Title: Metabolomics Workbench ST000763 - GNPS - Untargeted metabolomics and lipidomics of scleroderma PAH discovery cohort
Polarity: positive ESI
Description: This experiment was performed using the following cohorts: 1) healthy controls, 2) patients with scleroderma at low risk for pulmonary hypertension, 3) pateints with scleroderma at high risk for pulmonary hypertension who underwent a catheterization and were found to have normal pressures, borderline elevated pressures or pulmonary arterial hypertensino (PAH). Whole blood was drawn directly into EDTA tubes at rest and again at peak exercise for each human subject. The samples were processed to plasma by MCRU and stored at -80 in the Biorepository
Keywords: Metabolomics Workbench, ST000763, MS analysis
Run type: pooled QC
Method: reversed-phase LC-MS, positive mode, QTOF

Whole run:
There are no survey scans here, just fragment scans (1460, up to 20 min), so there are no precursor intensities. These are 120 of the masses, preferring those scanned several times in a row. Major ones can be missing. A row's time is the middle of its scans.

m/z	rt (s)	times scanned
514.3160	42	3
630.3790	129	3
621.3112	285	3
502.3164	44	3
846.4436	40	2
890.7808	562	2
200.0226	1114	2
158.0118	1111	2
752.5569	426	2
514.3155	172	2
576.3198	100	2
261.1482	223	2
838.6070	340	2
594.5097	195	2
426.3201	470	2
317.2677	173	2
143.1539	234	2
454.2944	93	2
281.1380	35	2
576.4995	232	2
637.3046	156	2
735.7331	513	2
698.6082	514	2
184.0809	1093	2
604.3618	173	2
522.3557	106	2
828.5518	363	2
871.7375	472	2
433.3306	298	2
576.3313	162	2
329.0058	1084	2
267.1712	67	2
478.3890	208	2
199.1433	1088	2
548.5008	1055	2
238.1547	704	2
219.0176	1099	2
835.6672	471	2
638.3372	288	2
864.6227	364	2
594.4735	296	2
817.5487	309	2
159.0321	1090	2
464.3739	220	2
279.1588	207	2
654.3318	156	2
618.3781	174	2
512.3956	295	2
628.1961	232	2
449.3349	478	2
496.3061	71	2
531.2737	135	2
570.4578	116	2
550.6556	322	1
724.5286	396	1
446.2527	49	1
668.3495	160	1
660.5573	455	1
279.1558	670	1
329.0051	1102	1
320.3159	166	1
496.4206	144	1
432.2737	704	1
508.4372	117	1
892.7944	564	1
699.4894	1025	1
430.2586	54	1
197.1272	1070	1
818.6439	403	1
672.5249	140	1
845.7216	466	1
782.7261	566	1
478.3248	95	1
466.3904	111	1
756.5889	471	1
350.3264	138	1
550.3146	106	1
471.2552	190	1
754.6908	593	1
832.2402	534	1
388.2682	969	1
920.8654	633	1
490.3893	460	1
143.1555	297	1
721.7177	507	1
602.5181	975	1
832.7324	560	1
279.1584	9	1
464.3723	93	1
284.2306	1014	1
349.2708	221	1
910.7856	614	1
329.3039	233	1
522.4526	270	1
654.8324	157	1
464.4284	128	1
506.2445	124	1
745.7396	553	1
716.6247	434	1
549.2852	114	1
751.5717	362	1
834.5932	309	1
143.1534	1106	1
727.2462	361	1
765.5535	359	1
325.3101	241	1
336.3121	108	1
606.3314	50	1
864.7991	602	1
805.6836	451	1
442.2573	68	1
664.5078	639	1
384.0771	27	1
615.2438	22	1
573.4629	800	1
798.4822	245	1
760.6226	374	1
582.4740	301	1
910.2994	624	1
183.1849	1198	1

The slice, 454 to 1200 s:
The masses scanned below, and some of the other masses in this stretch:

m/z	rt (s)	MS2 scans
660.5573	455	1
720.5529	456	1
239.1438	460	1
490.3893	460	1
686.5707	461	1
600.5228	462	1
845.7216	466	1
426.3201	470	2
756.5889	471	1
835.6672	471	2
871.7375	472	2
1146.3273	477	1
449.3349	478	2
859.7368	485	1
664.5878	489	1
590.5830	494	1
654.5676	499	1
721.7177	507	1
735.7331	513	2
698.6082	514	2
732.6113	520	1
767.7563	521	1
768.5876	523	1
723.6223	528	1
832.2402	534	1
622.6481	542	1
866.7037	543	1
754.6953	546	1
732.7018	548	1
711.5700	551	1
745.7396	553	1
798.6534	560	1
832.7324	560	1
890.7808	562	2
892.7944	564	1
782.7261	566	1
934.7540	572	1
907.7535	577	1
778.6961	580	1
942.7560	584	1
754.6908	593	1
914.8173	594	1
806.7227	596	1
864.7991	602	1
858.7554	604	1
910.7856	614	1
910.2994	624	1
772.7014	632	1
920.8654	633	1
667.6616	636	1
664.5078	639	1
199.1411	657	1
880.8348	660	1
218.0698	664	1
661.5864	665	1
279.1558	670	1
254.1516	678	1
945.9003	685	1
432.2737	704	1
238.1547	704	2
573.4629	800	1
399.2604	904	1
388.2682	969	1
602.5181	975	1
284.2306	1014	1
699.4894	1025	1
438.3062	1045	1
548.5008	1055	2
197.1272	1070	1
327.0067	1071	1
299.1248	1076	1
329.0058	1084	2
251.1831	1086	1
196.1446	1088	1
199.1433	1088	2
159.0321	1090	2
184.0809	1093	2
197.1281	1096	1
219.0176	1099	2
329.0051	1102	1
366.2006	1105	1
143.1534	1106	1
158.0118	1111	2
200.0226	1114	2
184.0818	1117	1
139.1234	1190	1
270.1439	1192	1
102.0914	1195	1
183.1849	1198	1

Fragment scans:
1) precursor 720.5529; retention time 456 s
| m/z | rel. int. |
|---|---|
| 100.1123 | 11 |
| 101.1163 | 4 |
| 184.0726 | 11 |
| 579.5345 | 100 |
The ion is C39H79NO8P+. Class: Glycerophospholipids.
Peak assignments:
m/z 579.5345 C37H71O4+
m/z 184.0726 C5H15NO4P+
m/z 100.1123 C6H14N+

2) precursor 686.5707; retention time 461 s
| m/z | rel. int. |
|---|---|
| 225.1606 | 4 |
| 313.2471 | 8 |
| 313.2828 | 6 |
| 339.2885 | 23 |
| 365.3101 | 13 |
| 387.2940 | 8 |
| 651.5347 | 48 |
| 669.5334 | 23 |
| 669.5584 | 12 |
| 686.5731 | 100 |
The ion is C43H76NO5+. Class: Glycerolipids.
Peak assignments:
m/z 686.5731 C43H76NO5+ precursor
m/z 651.5347 C43H71O4+ (loss of H2O + NH3)
m/z 365.3101 C26H39N+•
m/z 339.2885 C21H39O3+

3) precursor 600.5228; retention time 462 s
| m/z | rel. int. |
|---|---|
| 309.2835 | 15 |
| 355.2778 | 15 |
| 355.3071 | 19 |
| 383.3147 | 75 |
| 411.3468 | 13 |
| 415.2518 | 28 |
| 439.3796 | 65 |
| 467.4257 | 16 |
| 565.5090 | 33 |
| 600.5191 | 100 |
The ion is C35H70NO6+. Class: Glycerolipids.
Peak assignments:
m/z 600.5191 C35H70NO6+ precursor
m/z 467.4257 C33H55O+
m/z 439.3796 C27H51O4+
m/z 411.3468 C25H47O4+
m/z 383.3147 C23H43O4+

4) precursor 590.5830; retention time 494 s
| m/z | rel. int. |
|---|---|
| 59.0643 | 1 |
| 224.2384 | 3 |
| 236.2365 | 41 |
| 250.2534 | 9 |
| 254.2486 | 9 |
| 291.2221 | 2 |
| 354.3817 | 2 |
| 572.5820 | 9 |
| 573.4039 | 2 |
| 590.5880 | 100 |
Tentatively the lipid Cer 39:1;O2 (C39H77NO3, [M+H-H2O]+).
Peak assignments:
m/z 590.5880 C39H76NO2+ precursor
m/z 254.2486 C16H32NO+
m/z 250.2534 C17H32N+
m/z 236.2365 C16H30N+
m/z 224.2384 C15H30N+

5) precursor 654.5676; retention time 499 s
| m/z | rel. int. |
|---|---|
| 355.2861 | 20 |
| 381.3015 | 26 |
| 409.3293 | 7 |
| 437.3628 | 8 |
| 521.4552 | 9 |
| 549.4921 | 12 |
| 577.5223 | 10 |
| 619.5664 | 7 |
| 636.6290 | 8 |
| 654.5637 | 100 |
The ion is C39H76NO6+. Class: Glycerolipids.
Peak assignments:
m/z 654.5637 C39H76NO6+ precursor
m/z 577.5223 C37H69O4+ (loss of C2H7NO2)
m/z 521.4552 C33H61O4+
m/z 437.3628 C27H49O4+
m/z 409.3293 C25H45O4+
m/z 381.3015 C23H41O4+
m/z 355.2861 C21H39O4+

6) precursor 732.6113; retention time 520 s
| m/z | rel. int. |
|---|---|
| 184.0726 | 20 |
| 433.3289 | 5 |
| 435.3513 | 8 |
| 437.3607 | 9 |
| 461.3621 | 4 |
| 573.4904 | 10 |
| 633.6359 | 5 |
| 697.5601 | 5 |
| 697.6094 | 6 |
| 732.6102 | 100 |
Precursor ion composition C45H82NO6+; no structure assigned.
Peak assignments:
m/z 732.6102 C45H82NO6+ precursor
m/z 573.4904 C37H65O4+
m/z 461.3621 C29H49O4+
m/z 437.3607 C27H49O4+
m/z 433.3289 C27H45O4+

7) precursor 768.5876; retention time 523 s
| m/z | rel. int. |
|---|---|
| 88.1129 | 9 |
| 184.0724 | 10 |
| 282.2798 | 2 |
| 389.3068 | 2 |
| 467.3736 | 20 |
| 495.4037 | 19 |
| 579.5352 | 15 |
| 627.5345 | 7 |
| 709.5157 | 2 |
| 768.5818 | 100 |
Precursor loses C3H9N to 709.5157. Small ions: 88.1129 C5H14N+.

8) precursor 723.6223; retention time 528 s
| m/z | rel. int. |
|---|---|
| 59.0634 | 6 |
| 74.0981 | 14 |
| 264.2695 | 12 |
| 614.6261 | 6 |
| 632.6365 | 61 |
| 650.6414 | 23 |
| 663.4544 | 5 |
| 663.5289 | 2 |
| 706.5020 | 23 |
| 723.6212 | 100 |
Ion formula probably C43H83N2O6+. Another ion of the same compound would help confirm this.
Peak assignments:
m/z 723.6212 C43H83N2O6+ precursor
m/z 632.6365 C42H82NO2+ (loss of CHNO4)
m/z 614.6261 C42H80NO+
m/z 264.2695 C18H34N+

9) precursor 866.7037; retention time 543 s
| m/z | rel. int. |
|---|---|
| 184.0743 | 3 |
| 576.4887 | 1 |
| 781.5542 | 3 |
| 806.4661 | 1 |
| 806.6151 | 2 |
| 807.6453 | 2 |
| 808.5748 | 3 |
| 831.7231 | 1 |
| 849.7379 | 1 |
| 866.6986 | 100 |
The ion is best explained as C51H97NO7P+.
Peak assignments:
m/z 866.6986 C51H97NO7P+ precursor
m/z 807.6453 C48H90NO6P+•
m/z 806.6151 C48H87O7P+•
m/z 184.0743 C5H15NO4P+

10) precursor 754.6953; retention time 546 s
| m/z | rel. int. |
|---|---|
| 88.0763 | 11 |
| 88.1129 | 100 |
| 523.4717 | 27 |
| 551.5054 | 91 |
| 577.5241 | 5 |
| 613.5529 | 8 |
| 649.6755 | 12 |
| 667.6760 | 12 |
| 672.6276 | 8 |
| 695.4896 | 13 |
The ion is C46H92NO6+. Class: Glycerolipids.
Peak assignments:
m/z 672.6276 C44H82NO3+
m/z 551.5054 C35H67O4+
m/z 523.4717 C33H63O4+

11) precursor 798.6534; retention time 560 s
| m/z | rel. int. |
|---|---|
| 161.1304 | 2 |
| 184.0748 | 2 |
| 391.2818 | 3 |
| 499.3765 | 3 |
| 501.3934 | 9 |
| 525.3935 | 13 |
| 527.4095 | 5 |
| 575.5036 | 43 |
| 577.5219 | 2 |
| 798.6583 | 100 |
Ion formula probably C50H88NO6+.
Peak assignments:
m/z 798.6583 C50H88NO6+ precursor
m/z 575.5036 C37H67O4+
m/z 527.4095 C34H55O4+
m/z 525.3935 C34H53O4+
m/z 501.3934 C32H53O4+
m/z 499.3765 C32H51O4+
m/z 391.2818 C24H39O4+
m/z 184.0748 C12H10NO+

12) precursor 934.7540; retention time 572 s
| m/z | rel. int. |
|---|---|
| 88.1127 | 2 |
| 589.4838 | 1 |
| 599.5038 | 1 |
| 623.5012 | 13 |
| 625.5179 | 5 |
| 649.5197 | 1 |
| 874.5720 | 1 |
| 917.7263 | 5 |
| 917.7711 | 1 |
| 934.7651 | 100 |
Ion formula probably C59H100NO7+.
Peak assignments:
m/z 917.7263 C59H97O7+ (loss of NH3)
m/z 649.5197 C43H69O4+
m/z 625.5179 C41H69O4+
m/z 623.5012 C41H67O4+
m/z 599.5038 C39H67O4+
m/z 589.4838 C37H65O5+

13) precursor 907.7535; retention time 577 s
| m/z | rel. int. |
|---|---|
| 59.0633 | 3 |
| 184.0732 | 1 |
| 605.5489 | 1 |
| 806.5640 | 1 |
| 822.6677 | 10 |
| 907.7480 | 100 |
Ion formula probably C57H99N2O6+. Another ion of the same compound would help confirm this.

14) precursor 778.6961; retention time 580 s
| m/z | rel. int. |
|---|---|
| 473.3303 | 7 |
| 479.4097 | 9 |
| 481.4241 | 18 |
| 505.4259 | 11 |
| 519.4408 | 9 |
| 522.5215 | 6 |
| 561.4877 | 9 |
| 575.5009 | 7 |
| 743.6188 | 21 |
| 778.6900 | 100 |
The ion is C48H92NO6+. Class: Glycerolipids.
Peak assignments:
m/z 778.6900 C48H92NO6+ precursor
m/z 575.5009 C37H67O4+
m/z 561.4877 C36H65O4+
m/z 522.5215 C34H68NO2+
m/z 519.4408 C33H59O4+
m/z 505.4259 C32H57O4+
m/z 481.4241 C30H57O4+
m/z 479.4097 C30H55O4+

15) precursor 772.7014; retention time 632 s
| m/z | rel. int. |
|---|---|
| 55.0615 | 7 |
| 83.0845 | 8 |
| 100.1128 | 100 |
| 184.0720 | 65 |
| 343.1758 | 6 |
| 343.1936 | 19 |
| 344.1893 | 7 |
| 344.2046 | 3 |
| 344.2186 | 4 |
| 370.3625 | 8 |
Small ions: 100.1128 C6H14N+, 83.0845 C6H11+.

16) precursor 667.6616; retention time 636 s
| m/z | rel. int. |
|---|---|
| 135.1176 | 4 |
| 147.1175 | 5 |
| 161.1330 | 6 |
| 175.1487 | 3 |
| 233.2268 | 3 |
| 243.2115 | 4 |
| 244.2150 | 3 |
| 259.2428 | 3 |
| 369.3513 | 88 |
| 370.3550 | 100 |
Small ions: 161.1330 C12H17+, 147.1175 C11H15+.

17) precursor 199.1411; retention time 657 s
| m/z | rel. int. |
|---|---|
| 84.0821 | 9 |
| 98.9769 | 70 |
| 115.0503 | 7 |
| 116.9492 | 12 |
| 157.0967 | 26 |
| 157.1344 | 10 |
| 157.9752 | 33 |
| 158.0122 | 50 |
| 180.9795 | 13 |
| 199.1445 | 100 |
Not annotated.

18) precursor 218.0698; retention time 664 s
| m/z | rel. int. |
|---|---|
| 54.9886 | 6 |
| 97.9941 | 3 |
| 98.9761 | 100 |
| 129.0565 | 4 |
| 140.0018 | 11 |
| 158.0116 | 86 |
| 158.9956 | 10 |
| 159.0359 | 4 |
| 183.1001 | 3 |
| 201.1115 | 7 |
Probably not a sample metabolite as such: calcium adduct ion, CaC7H16NO4+.

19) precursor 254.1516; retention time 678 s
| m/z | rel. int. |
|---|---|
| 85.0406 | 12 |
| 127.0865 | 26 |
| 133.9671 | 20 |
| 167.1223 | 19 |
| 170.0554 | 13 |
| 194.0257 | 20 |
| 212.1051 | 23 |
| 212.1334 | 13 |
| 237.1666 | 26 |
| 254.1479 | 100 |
Precursor loses C3H6 to 212.1051. Small ions: 85.0406 C3H5N2O+.

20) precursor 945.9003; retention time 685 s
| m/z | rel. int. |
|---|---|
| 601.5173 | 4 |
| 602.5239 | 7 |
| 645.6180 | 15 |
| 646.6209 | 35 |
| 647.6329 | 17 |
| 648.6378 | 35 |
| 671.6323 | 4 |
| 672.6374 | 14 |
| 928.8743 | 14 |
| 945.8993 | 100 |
Ion formula probably C61H118NO5+. The selected precursor is its M+1 isotope peak.

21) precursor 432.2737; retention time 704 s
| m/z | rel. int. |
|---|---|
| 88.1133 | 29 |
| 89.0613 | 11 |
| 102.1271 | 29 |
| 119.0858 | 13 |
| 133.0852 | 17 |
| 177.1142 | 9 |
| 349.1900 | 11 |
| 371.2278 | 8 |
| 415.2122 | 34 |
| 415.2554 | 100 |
Small ions: 119.0858 C9H11+, 102.1271 C6H16N+, 88.1133 C5H14N+.

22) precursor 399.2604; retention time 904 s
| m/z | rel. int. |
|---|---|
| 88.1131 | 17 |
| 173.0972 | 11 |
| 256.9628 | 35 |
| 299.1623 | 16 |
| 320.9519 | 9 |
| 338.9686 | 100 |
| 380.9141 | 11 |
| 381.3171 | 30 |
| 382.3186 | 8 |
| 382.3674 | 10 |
Small ions: 88.1131 C5H14N+.

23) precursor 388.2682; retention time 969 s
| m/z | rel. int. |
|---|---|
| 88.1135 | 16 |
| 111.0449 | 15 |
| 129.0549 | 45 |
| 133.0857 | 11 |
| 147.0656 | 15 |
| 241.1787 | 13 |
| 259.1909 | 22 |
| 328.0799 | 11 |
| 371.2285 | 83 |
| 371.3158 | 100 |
Small ions: 111.0449 C6H7O2+.

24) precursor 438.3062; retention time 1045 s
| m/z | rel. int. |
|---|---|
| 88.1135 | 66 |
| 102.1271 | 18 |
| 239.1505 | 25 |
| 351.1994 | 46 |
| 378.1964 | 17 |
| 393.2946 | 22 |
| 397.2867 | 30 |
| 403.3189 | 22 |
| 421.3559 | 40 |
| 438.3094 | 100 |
Small ions: 102.1271 C6H16N+.

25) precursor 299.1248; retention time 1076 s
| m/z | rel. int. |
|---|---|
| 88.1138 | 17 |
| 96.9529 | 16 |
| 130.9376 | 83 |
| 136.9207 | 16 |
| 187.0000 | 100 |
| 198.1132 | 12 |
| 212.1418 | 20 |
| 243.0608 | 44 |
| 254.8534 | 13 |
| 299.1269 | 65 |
Precursor loses C4H8 to 243.0608.

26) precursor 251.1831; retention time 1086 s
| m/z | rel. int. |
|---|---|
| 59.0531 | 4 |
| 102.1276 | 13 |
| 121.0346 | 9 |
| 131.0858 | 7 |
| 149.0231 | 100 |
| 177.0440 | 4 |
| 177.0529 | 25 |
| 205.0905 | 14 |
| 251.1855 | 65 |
Small ions: 102.1276 C6H16N+.

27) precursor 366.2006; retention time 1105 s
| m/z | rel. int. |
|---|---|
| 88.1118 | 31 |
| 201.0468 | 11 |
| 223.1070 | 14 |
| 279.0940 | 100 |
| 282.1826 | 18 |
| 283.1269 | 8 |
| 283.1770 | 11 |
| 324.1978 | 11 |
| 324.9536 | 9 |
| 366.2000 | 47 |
Small ions: 88.1118 C5H14N+.

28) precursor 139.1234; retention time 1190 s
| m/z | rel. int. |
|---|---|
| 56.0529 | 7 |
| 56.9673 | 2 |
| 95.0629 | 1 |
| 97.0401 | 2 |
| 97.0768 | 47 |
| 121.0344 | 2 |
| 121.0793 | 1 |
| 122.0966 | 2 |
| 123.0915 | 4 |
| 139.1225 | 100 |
Likely formula C8H14N2 ([M+H]+, ion C8H15N2+).
Peak assignments:
m/z 139.1225 C8H15N2+ precursor
m/z 123.0915 C7H11N2+ (loss of CH4)
m/z 122.0966 C8H12N+ (loss of NH3)
m/z 97.0768 C5H9N2+ (loss of C3H6)

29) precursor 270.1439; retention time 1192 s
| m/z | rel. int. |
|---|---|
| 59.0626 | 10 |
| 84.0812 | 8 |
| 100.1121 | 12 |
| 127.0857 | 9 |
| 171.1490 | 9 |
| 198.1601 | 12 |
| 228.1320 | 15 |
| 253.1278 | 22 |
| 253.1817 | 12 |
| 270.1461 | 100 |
Precursor loses C2H2O to 228.1320. Small ions: 100.1121 C6H14N+, 84.0812 C5H10N+. Commonly read as 84.0812 (lysine or pipecolate immonium), though other structures fit.

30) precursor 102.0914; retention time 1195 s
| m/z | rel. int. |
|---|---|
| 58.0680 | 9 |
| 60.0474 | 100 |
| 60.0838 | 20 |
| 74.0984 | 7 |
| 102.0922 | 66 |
Ion formula probably C5H12NO+.

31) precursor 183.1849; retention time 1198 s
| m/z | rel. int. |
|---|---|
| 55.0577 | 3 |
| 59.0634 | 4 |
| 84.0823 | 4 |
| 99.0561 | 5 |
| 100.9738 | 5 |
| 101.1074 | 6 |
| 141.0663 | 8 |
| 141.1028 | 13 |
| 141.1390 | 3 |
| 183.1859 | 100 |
Precursor loses C3H6 to 141.1390. Small ions: 141.1390 C8H17N2+, 101.1074 C5H13N2+.

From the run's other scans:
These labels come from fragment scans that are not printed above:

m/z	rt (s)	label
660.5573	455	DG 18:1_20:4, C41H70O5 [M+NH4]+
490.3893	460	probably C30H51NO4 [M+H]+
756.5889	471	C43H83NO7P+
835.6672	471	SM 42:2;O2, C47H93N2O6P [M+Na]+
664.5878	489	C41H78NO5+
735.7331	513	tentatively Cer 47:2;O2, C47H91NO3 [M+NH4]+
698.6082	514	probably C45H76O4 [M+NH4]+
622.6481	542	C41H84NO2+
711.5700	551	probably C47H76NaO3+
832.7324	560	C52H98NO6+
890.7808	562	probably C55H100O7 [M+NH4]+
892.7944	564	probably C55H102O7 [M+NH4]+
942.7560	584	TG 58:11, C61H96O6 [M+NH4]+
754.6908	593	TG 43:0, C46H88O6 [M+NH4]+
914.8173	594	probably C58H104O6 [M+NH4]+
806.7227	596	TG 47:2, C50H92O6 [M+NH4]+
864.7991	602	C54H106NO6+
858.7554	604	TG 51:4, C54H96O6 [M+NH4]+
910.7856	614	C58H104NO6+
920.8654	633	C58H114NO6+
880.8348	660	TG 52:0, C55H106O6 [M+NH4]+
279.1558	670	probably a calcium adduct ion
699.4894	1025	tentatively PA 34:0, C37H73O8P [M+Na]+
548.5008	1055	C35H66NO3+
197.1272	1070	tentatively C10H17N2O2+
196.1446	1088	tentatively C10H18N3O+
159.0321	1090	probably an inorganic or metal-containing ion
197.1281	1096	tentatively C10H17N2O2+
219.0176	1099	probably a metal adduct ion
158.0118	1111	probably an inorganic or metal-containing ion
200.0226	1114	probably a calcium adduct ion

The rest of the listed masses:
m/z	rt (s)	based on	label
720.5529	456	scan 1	C39H79NO8P+
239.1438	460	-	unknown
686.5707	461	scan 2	C43H76NO5+
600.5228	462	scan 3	C35H70NO6+
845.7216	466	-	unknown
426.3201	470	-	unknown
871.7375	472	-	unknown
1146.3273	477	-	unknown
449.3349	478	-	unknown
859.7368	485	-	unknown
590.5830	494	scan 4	tentatively Cer 39:1;O2, C39H77NO3 [M+H-H2O]+
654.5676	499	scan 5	C39H76NO6+
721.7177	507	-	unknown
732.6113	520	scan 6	C45H82NO6+
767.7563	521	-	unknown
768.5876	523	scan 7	unknown
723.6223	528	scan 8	tentatively C43H83N2O6+
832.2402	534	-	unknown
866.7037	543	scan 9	C51H97NO7P+
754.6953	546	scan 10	C46H92NO6+
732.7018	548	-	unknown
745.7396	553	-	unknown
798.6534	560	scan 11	tentatively C50H88NO6+
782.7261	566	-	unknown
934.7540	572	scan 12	tentatively C59H100NO7+
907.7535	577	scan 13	tentatively C57H99N2O6+
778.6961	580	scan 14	C48H92NO6+
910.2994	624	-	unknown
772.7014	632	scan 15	unknown
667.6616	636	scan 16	unknown
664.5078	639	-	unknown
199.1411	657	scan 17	unknown
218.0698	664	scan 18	probably a calcium adduct ion
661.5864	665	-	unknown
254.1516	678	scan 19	unknown
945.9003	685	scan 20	perhaps an isotope peak of C61H118NO5+
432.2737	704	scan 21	unknown
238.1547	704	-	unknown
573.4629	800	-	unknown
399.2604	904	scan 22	unknown
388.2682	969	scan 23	unknown
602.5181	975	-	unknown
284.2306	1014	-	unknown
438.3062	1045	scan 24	unknown
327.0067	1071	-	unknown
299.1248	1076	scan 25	unknown
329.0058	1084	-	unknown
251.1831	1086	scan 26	unknown
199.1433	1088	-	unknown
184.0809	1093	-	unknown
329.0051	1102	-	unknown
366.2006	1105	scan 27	unknown
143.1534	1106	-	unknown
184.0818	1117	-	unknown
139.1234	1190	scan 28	probably C8H14N2 [M+H]+
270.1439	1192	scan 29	unknown
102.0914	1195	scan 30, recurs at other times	tentatively C5H12NO+ (perhaps background, or a peak's tail)
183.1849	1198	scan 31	unknown